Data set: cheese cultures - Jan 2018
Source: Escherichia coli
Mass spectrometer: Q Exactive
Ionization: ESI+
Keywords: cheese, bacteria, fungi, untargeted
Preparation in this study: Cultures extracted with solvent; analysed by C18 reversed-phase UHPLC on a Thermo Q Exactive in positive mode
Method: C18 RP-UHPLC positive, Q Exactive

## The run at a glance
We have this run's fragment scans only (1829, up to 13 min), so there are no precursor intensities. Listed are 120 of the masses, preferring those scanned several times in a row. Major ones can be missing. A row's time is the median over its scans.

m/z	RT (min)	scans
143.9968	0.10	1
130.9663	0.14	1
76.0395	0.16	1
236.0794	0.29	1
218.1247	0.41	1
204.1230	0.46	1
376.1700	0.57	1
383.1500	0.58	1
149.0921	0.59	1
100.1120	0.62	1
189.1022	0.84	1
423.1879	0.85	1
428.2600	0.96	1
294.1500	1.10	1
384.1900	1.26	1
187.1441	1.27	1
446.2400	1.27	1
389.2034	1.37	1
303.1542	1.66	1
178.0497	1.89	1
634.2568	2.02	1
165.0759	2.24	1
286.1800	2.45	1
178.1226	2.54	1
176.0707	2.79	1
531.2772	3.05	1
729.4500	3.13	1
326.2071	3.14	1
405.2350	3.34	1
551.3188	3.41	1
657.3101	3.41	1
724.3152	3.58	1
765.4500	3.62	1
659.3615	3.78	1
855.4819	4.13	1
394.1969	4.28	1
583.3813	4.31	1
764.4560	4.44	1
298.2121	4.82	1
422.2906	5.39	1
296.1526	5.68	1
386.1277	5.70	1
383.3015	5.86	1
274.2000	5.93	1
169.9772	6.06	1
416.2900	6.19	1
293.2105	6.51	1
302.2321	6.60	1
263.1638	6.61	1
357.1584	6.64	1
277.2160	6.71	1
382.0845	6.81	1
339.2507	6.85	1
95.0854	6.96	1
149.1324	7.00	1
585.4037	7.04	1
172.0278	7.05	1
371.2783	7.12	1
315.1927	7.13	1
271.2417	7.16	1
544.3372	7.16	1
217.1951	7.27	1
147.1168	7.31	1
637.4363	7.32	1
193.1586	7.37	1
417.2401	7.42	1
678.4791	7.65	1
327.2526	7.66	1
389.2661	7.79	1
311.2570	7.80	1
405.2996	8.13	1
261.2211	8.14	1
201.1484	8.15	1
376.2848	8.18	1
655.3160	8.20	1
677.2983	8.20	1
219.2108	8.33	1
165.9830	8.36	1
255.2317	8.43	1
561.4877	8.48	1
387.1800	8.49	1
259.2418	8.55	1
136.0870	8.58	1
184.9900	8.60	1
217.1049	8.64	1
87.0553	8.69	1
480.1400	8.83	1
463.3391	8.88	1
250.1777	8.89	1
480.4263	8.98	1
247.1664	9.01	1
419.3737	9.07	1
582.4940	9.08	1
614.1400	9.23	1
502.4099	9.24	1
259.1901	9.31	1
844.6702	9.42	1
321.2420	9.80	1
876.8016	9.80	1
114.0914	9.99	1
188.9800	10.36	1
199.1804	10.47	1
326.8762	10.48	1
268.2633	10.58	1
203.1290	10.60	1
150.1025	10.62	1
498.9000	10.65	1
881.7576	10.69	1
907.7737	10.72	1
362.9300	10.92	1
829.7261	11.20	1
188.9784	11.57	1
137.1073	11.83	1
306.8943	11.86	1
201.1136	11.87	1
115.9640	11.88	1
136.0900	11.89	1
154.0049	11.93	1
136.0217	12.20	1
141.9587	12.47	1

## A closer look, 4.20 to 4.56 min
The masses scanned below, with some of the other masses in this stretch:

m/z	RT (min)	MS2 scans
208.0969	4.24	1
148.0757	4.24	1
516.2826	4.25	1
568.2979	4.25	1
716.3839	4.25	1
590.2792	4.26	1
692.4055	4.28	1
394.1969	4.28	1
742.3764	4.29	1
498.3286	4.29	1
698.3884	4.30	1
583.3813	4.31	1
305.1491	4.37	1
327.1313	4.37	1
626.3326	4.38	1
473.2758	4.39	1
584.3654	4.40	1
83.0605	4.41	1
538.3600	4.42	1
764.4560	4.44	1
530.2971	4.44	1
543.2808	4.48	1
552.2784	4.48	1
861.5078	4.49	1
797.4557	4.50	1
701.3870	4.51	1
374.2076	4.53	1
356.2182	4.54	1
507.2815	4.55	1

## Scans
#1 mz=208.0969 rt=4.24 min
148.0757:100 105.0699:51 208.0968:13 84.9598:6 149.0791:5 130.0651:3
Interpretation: C11H14NO3+; most likely C11H13NO3 as [M+H]+. No structure assigned.
Peak assignments:
  105.0699 C8H9+
  148.0757 C9H10NO+ (C2H4O2 lost)
  208.0968 C11H14NO3+ (precursor)
Ranked candidates for C11H13NO3 [M+H]+:
  22% methyl 2-oxo-2-(2-phenylethylamino)acetate, COC(=O)C(=O)NCCc1ccccc1
  14% 3-oxo-3-(2-phenylethylamino)propanoic acid, O=C(O)CC(=O)NCCc1ccccc1 (in silico)
  64% other

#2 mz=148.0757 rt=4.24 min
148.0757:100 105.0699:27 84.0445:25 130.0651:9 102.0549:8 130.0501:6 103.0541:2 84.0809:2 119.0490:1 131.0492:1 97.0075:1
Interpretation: Ion formula C9H10NO+; adduct and structure open.
Peak assignments:
  84.0445 C4H6NO+ (C5H4 lost)
  103.0541 C8H7+ (CH3NO lost)
  105.0699 C8H9+ (HNCO lost)
  130.0651 C9H8N+ (H2O lost)
  148.0757 C9H10NO+ (precursor)

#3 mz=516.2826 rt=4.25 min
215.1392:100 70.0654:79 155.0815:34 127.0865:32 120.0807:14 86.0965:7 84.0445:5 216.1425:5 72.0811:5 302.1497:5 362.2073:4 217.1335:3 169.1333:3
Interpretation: C26H38N5O6+; most likely C26H37N5O6 as [M+H]+. No structure assigned. Class: Polypeptides.
Peak assignments:
  70.0654 C4H8N+
  72.0811 C4H10N+
  84.0445 C4H6NO+
  86.0965 C5H12N+
  120.0807 C8H10N+
  127.0865 C6H11N2O+
  155.0815 C7H11N2O2+
  215.1392 C10H19N2O3+
  302.1497 C16H20N3O3+
Ranked candidates for C26H37N5O6 [M+H]+:
  20% CC(C)C(NC(=O)C1CCCN1C(=O)C(Cc1ccccc1)NC(=O)C1CCCN1C(=O)CN)C(=O)O (in silico)
  80% other

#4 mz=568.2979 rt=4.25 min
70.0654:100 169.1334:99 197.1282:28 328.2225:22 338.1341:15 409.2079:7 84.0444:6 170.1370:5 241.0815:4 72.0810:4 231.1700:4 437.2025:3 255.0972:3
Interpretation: C26H42N5O9+; most likely C26H41N5O9 as [M+H]+. No structure assigned. Class: Polypeptides.
Peak assignments:
  70.0654 C4H8N+
  72.0810 C4H10N+
  84.0444 C4H6NO+
  169.1334 C9H17N2O+
  197.1282 C10H17N2O2+
  241.0815 C10H13N2O5+
  328.2225 C16H30N3O4+
  338.1341 C15H20N3O6+
  409.2079 C19H29N4O6+
Ranked candidates for C26H41N5O9 [M+H]+:
  12% CC(C)CC(NC(=O)C(NC(=O)C1CCCN1C(=O)C(CCC(=O)O)NC(=O)C1CCC(=O)N1)C(C)C)C(=O)O (in silico)
  88% other

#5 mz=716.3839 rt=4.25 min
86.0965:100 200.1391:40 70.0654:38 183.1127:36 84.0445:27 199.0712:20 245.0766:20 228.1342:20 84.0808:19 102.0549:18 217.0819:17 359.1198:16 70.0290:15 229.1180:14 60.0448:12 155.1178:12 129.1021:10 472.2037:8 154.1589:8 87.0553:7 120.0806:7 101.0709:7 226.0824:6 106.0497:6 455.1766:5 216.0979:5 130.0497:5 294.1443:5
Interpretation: C31H54N7O12+; most likely C31H53N7O12 as [M+H]+. No structure assigned.
Peak assignments:
  60.0448 C2H6NO+
  70.0290 C3H4NO+
  70.0654 C4H8N+
  84.0445 C4H6NO+
  84.0808 C5H10N+
  86.0965 C5H12N+
  87.0553 C3H7N2O+
  101.0709 C4H9N2O+
  102.0549 C4H8NO2+
  106.0497 C3H8NO3+
  120.0806 C8H10N+
  129.1021 C6H13N2O+
  130.0497 C5H8NO3+
  154.1589 C10H20N+
  155.1178 C8H15N2O+
  183.1127 C9H15N2O2+
  199.0712 C8H11N2O4+
  200.1391 C9H18N3O2+
  216.0979 C8H14N3O4+
  217.0819 C8H13N2O5+
  226.0824 C9H12N3O4+
  228.1342 C10H18N3O3+
  229.1180 C10H17N2O4+
  245.0766 C9H13N2O6+
  294.1443 C14H20N3O4+
  455.1766 C19H27N4O9+
  472.2037 C19H30N5O9+

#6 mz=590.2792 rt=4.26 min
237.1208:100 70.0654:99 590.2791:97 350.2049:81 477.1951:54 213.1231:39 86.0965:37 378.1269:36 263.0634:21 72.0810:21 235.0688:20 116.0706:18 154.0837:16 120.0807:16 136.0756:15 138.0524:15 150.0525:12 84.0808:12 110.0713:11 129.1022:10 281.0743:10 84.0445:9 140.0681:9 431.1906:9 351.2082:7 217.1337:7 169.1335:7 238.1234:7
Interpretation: Appears at about the same time as scan 4, and together they fit one molecule, C26H41N5O9, as [M+H]+ there and [M+Na]+ here. The ion is then C26H41N5NaO9+.
Peak assignments:
  70.0654 C4H8N+
  72.0810 C4H10N+
  84.0445 C4H6NO+
  84.0808 C5H10N+
  86.0965 C5H12N+
  110.0713 C5H8N3+
  116.0706 C5H10NO2+
  120.0807 C8H10N+
  129.1022 C6H13N2O+
  136.0756 C8H10NO+
  138.0524 C5H9NNaO2+
  140.0681 C5H11NNaO2+
  150.0525 C6H9NNaO2+
  154.0837 C6H13NNaO2+
  169.1335 C9H17N2O+
  213.1231 C10H17N2O3+
  217.1337 C13H17N2O+
  235.0688 C9H12N2NaO4+
  237.1208 C10H18N2NaO3+
  263.0634 C10H12N2NaO5+
  281.0743 C10H14N2NaO6+
  350.2049 C16H29N3NaO4+
  477.1951 C20H30N4NaO8+
  590.2791 C26H41N5NaO9+ (precursor)

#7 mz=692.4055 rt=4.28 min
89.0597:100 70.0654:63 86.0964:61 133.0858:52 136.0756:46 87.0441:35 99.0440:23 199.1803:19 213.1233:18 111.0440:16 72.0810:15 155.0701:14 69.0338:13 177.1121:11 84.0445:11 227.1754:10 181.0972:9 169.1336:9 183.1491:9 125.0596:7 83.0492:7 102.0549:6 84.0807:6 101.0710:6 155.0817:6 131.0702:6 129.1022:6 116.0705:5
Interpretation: Ion formula C30H62NO16+; adduct and structure open.
Peak assignments:
  69.0338 C4H5O+
  83.0492 C5H7O+
  87.0441 C4H7O2+
  89.0597 C4H9O2+
  99.0440 C5H7O2+
  111.0440 C6H7O2+
  125.0596 C7H9O2+
  131.0702 C6H11O3+
  133.0858 C6H13O3+
  155.0701 C8H11O3+
  177.1121 C8H17O4+

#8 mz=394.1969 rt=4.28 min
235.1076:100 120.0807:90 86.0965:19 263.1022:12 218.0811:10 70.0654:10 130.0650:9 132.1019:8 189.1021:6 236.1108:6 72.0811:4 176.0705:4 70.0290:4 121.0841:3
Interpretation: C19H28N3O6+; most likely C19H27N3O6 as [M+H]+. No structure assigned. Class: Polypeptides.
Peak assignments:
  70.0654 C4H8N+
  86.0965 C5H12N+
  120.0807 C8H10N+
  130.0650 C9H8N+
  132.1019 C6H14NO2+
  189.1021 C11H13N2O+
  218.0811 C12H12NO3+
  235.1076 C12H15N2O3+
  263.1022 C13H15N2O4+

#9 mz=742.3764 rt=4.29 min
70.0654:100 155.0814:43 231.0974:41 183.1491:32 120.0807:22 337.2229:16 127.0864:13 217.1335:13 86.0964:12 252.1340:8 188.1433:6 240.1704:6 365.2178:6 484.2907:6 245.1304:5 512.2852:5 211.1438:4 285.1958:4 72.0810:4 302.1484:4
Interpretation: C36H52N7O10+; most likely C36H51N7O10 as [M+H]+. No structure assigned.
Peak assignments:
  70.0654 C4H8N+
  86.0964 C5H12N+
  120.0807 C8H10N+
  127.0864 C6H11N2O+
  155.0814 C7H11N2O2+
  183.1491 C10H19N2O+
  188.1433 C13H18N+
  211.1438 C11H19N2O2+
  217.1335 C13H17N2O+
  231.0974 C9H15N2O5+
  240.1704 C12H22N3O2+
  252.1340 C12H18N3O3+

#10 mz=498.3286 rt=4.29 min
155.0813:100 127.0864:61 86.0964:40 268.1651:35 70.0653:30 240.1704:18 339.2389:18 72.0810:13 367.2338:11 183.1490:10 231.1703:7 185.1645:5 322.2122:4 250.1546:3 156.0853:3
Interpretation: C24H44N5O6+; most likely C24H43N5O6 as [M+H]+. No structure assigned. Class: Polypeptides.
Peak assignments:
  70.0653 C4H8N+
  72.0810 C4H10N+
  86.0964 C5H12N+
  127.0864 C6H11N2O+
  155.0813 C7H11N2O2+
  183.1490 C10H19N2O+
  185.1645 C10H21N2O+
  231.1703 C11H23N2O3+
  240.1704 C12H22N3O2+
  268.1651 C13H22N3O3+
  339.2389 C17H31N4O3+
  367.2338 C18H31N4O4+

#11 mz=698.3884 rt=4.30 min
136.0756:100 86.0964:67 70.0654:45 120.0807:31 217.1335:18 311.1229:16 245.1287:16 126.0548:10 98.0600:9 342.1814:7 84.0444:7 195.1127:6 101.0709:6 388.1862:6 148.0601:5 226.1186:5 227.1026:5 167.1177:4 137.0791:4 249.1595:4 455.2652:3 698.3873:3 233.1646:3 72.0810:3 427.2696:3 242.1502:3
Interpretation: C35H52N7O8+; most likely C35H51N7O8 as [M+H]+. No structure assigned. Class: Polypeptides.
Peak assignments:
  70.0654 C4H8N+
  84.0444 C4H6NO+
  86.0964 C5H12N+
  98.0600 C5H8NO+
  101.0709 C4H9N2O+
  120.0807 C8H10N+
  126.0548 C6H8NO2+
  136.0756 C8H10NO+
  148.0601 C5H10NO4+
  167.1177 C9H15N2O+
  195.1127 C10H15N2O2+
  217.1335 C13H17N2O+
  226.1186 C10H16N3O3+
  227.1026 C10H15N2O4+
  245.1287 C14H17N2O2+
  311.1229 C14H19N2O6+
  342.1814 C19H24N3O3+
  388.1862 C20H26N3O5+
  698.3873 C35H52N7O8+ (precursor)
Ranked candidates for C35H51N7O8 [M+H]+:
  11% CC(C)CC(NC(=O)C(Cc1ccccc1)NC(=O)C1CCCN1C(=O)C1CCCN1)C(=O)NC(CCC(N)=O)C(=O)N1CCCC1C(=O)O (in silico)
  4% CCC(C)C(NC(=O)C(Cc1ccccc1)NC(=O)C1CCCN1C(=O)C1CCCN1)C(=O)NC(CCC(N)=O)C(=O)N1CCCC1C(=O)O (in silico)
  85% other

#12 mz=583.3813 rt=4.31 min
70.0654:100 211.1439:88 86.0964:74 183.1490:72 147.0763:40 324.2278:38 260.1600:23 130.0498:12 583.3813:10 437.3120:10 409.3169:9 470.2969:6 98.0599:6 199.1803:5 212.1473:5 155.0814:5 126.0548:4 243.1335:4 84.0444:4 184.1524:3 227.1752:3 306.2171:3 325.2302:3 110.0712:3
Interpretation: Tentatively CC(C)CC(N)C(=O)N1CCCC1C(=O)NC(CC(C)C)C(=O)NC(CC(C)C)C(=O)NC(CCC(N)=O)C(=O)O or a related isomer (C28H50N6O7, [M+H]+). Class: Polypeptides.
Peak assignments:
  70.0654 C4H8N+
  86.0964 C5H12N+
  98.0599 C5H8NO+
  126.0548 C6H8NO2+
  130.0498 C5H8NO3+
  147.0763 C5H11N2O3+
  155.0814 C7H11N2O2+
  183.1490 C10H19N2O+
  199.1803 C11H23N2O+
  211.1439 C11H19N2O2+
  260.1600 C11H22N3O4+
  324.2278 C17H30N3O3+
  437.3120 C23H41N4O4+
  470.2969 C22H40N5O6+
  583.3813 C28H51N6O7+ (precursor)

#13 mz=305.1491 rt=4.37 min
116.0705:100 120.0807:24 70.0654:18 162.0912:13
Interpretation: Likely CC(=O)NC(Cc1ccccc1)C(=O)N1CCCC1C(=O)O or a close isomer (C16H20N2O4, [M+H]+). Class: Carboxylic acids and derivatives.
Peak assignments:
  70.0654 C4H8N+
  116.0705 C5H10NO2+
  120.0807 C8H10N+
  162.0912 C10H12NO+

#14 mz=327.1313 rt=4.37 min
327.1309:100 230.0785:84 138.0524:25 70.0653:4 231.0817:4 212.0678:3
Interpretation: Elutes with scan 13, and the two masses fit one molecule, C16H20N2O4, as [M+H]+ there and [M+Na]+ here. Likely CC(=O)NC(Cc1ccccc1)C(=O)N1CCCC1C(=O)O or a close isomer (C16H20N2O4, [M+Na]+). Class: Carboxylic acids and derivatives.
Peak assignments:
  70.0653 C4H8N+
  138.0524 C5H9NNaO2+
  230.0785 C11H13NNaO3+ (C5H7NO lost)
  327.1309 C16H20N2NaO4+ (precursor)

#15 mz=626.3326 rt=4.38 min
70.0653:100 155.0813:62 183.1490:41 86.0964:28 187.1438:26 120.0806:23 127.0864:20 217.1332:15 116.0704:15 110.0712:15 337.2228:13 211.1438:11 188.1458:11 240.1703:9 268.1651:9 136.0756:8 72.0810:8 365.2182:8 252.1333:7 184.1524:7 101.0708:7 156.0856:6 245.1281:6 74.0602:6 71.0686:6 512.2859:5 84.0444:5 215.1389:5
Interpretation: Fragments with one fitting formula: 155.0813 C7H11N2O2+, 136.0756 C8H10NO+, 127.0864 C6H11N2O+, 120.0806 C8H10N+, 116.0704 C5H10NO2+, 110.0712 C5H8N3+, 101.0708 C4H9N2O+, 86.0964 C5H12N+, 74.0602 C3H8NO+, 72.0810 C4H10N+, 70.0653 C4H8N+. Commonly read as 120.0806 (phenylalanine immonium), 86.0964 (leucine or isoleucine immonium), 70.0653 (proline immonium), though other structures fit. No confident formula. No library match.

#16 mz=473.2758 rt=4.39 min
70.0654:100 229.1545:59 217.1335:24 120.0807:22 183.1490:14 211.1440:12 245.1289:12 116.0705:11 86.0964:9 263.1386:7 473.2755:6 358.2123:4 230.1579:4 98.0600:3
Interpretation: C25H37N4O5+; most likely C25H36N4O5 as [M+H]+. No structure assigned. Class: Polypeptides.
Peak assignments:
  70.0654 C4H8N+
  86.0964 C5H12N+
  116.0705 C5H10NO2+
  120.0807 C8H10N+
  183.1490 C10H19N2O+
  211.1440 C11H19N2O2+
  217.1335 C13H17N2O+
  229.1545 C11H21N2O3+
  245.1289 C14H17N2O2+
  263.1386 C14H19N2O3+
  473.2755 C25H37N4O5+ (precursor)
Ranked candidates for C25H36N4O5 [M+H]+:
  16% CCC(C)C(NC(=O)C1CCCN1C(=O)C(Cc1ccccc1)NC(=O)C1CCCN1)C(=O)O (in silico)
  5% CC(C)CC(NC(=O)C1CCCN1C(=O)C(Cc1ccccc1)NC(=O)C1CCCN1)C(=O)O (in silico)
  79% other

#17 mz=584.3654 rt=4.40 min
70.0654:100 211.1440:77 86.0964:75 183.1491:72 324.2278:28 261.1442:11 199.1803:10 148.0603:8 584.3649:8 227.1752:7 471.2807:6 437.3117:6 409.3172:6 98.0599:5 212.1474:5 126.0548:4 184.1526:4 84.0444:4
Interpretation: C28H50N5O8+; most likely C28H49N5O8 as [M+H]+. No structure assigned. Class: Polypeptides.
Peak assignments:
  70.0654 C4H8N+
  86.0964 C5H12N+
  98.0599 C5H8NO+
  126.0548 C6H8NO2+
  148.0603 C5H10NO4+
  183.1491 C10H19N2O+
  199.1803 C11H23N2O+
  211.1440 C11H19N2O2+
  227.1752 C12H23N2O2+
  261.1442 C11H21N2O5+
  324.2278 C17H30N3O3+
  471.2807 C22H39N4O7+
  584.3649 C28H50N5O8+ (precursor)

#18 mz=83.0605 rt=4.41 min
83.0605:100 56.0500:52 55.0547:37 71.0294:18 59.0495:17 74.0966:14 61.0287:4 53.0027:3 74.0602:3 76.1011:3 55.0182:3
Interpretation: C4H7N2+; most likely C4H6N2 as [M+H]+. No structure assigned.

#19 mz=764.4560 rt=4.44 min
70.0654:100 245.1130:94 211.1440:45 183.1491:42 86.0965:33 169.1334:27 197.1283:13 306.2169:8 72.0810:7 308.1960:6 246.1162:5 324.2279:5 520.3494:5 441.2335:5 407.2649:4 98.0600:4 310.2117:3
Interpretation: C37H62N7O10+; most likely C37H61N7O10 as [M+H]+. No structure assigned. Class: Polypeptides.
Peak assignments:
  70.0654 C4H8N+
  72.0810 C4H10N+
  86.0965 C5H12N+
  169.1334 C9H17N2O+
  183.1491 C10H19N2O+
  197.1283 C10H17N2O2+
  211.1440 C11H19N2O2+
  245.1130 C10H17N2O5+
  306.2169 C17H28N3O2+
  308.1960 C16H26N3O3+
  324.2279 C17H30N3O3+
  441.2335 C20H33N4O7+

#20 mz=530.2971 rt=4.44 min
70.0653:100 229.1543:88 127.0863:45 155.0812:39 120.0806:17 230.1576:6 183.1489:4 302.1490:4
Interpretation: C27H40N5O6+; most likely C27H39N5O6 as [M+H]+. No structure assigned. Class: Polypeptides.
Peak assignments:
  70.0653 C4H8N+
  120.0806 C8H10N+
  127.0863 C6H11N2O+
  155.0812 C7H11N2O2+
  229.1543 C11H21N2O3+
Ranked candidates for C27H39N5O6 [M+H]+:
  49% CCC(C)C(NC(=O)C1CCCN1C(=O)C(Cc1ccccc1)NC(=O)C1CCCN1C(=O)CN)C(=O)O
  21% CC(C)CC(NC(=O)C1CCCN1C(=O)C(Cc1ccccc1)NC(=O)C1CCCN1C(=O)CN)C(=O)O
  30% other

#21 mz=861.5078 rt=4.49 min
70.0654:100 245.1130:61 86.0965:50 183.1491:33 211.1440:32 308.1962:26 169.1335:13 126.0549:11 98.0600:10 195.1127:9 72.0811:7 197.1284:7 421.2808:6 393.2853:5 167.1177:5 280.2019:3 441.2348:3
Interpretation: Tentative composition C42H69N8O11+.
Peak assignments:
  70.0654 C4H8N+
  72.0811 C4H10N+
  86.0965 C5H12N+
  98.0600 C5H8NO+
  126.0549 C6H8NO2+
  167.1177 C9H15N2O+
  169.1335 C9H17N2O+
  183.1491 C10H19N2O+
  195.1127 C10H15N2O2+
  197.1284 C10H17N2O2+
  211.1440 C11H19N2O2+
  245.1130 C10H17N2O5+
  308.1962 C16H26N3O3+
Ranked candidates for C42H68N8O11 [M+H]+:
  13% CCC(C)C(NC(=O)C1CCCN1CC(O)C(Cc1ccccc1)NC(=O)C(CC(N)=O)NC(=O)C(CC(C)C)NC(=O)C(CO)NC(C)=O)C(=O)NC(C(=O)OC)C(C)C
  87% other

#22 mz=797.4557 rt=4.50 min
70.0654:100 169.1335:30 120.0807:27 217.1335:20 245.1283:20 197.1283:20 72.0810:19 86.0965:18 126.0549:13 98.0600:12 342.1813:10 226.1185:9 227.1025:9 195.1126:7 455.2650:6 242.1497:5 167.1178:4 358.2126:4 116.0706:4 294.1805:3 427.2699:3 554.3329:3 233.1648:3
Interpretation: Tentatively CC(C)CC(NC(=O)C(Cc1ccccc1)NC(=O)C1CCCN1C(=O)C1CCCN1C(=O)C(N)C(C)C)C(=O)NC(CCC(N)=O)C(=O)N1CCCC1C(=O)O or a related isomer (C40H60N8O9, [M+H]+).
Peak assignments:
  70.0654 C4H8N+
  72.0810 C4H10N+
  86.0965 C5H12N+
  98.0600 C5H8NO+
  120.0807 C8H10N+
  126.0549 C6H8NO2+
  167.1178 C9H15N2O+
  169.1335 C9H17N2O+
  195.1126 C10H15N2O2+
  197.1283 C10H17N2O2+
  217.1335 C13H17N2O+
  226.1185 C10H16N3O3+
  227.1025 C10H15N2O4+
  242.1497 C11H20N3O3+
  245.1283 C14H17N2O2+
  342.1813 C19H24N3O3+
Ranked candidates for C40H60N8O9 [M+H]+:
  30% CC(C)CC(NC(=O)C(Cc1ccccc1)NC(=O)C1CCCN1C(=O)C1CCCN1C(=O)C(N)C(C)C)C(=O)NC(CCC(N)=O)C(=O)N1CCCC1C(=O)O
  70% other

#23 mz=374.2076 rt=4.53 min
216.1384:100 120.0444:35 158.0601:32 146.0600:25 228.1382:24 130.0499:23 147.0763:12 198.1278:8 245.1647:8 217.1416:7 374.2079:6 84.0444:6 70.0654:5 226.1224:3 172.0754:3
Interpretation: Tentatively Solitumine A, C=CC(C)(C)C1Nc2ccccc2C(=O)C1CNC(=O)CCC(N)C(=O)O (C20H27N3O4, [M+H]+). Class: Carboxylic acids and derivatives.
Peak assignments:
  70.0654 C4H8N+
  84.0444 C4H6NO+
  120.0444 C7H6NO+
  130.0499 C5H8NO3+
  146.0600 C9H8NO+
  147.0763 C5H11N2O3+
  158.0601 C10H8NO+
  198.1278 C14H16N+
  216.1384 C14H18NO+
  228.1382 C15H18NO+
  245.1647 C15H21N2O+
  374.2079 C20H28N3O4+ (precursor)
Ranked candidates for C20H27N3O4 [M+H]+:
  70% Solitumine A, C=CC(C)(C)C1Nc2ccccc2C(=O)C1CNC(=O)CCC(N)C(=O)O
  3% Solitumidine C, C=CC(C)(C)C1(CCNC(=O)CCC(N)C(=O)O)C(=O)Nc2ccccc21
  27% other

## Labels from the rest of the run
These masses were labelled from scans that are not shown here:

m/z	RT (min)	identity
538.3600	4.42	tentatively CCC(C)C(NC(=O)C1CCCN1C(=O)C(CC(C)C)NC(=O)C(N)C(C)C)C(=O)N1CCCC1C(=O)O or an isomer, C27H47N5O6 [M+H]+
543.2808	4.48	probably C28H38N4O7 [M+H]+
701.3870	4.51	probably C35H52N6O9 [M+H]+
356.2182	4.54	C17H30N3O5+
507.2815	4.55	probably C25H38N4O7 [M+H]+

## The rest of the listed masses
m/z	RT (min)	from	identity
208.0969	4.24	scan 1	probably C11H13NO3 [M+H]+
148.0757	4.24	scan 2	C9H10NO+
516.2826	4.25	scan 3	probably C26H37N5O6 [M+H]+
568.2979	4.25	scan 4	probably C26H41N5O9 [M+H]+
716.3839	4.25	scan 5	probably C31H53N7O12 [M+H]+
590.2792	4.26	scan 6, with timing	probably [M+Na]+ of the molecule that gives 568.2979 (C26H41N5O9)
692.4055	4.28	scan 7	C30H62NO16+
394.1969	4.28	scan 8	probably C19H27N3O6 [M+H]+
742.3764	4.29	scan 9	probably C36H51N7O10 [M+H]+
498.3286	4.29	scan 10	probably C24H43N5O6 [M+H]+
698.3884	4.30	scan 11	probably C35H51N7O8 [M+H]+
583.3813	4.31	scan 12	tentatively CC(C)CC(N)C(=O)N1CCCC1C(=O)NC(CC(C)C)C(=O)NC(CC(C)C)C(=O)NC(CCC(N)=O)C(=O)O or an isomer, C28H50N6O7 [M+H]+
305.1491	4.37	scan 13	likely CC(=O)NC(Cc1ccccc1)C(=O)N1CCCC1C(=O)O or an isomer, C16H20N2O4 [M+H]+
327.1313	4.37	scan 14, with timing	probably [M+Na]+ of the molecule that gives 305.1491 (likely CC(=O)NC(Cc1ccccc1)C(=O)N1CCCC1C(=O)O or an isomer)
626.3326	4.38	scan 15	not assigned
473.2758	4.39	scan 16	probably C25H36N4O5 [M+H]+
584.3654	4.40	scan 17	probably C28H49N5O8 [M+H]+
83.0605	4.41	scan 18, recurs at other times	probably C4H6N2 [M+H]+ (perhaps background, or a peak's tail)
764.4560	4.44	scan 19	probably C37H61N7O10 [M+H]+
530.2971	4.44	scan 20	probably C27H39N5O6 [M+H]+
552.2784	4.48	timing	probably [M+Na]+ of the molecule that gives 530.2971 (C27H39N5O6)
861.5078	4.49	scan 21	tentatively C42H69N8O11+
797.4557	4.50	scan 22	tentatively CC(C)CC(NC(=O)C(Cc1ccccc1)NC(=O)C1CCCN1C(=O)C1CCCN1C(=O)C(N)C(C)C)C(=O)NC(CCC(N)=O)C(=O)N1CCCC1C(=O)O or an isomer, C40H60N8O9 [M+H]+
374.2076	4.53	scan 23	tentatively Solitumine A, C20H27N3O4 [M+H]+

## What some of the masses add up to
- At 4.25 min, 2 masses probably come from one molecule, C26H41N5O9: 568.2979 [M+H]+ and 590.2792 [M+Na]+.
- At 4.37 min, 2 masses probably come from one molecule, likely CC(=O)NC(Cc1ccccc1)C(=O)N1CCCC1C(=O)O or an isomer (C16H20N2O4): 305.1491 [M+H]+ and 327.1313 [M+Na]+.
- At 4.44 min, 2 masses probably come from one molecule, C27H39N5O6: 530.2971 [M+H]+ and 552.2784 [M+Na]+.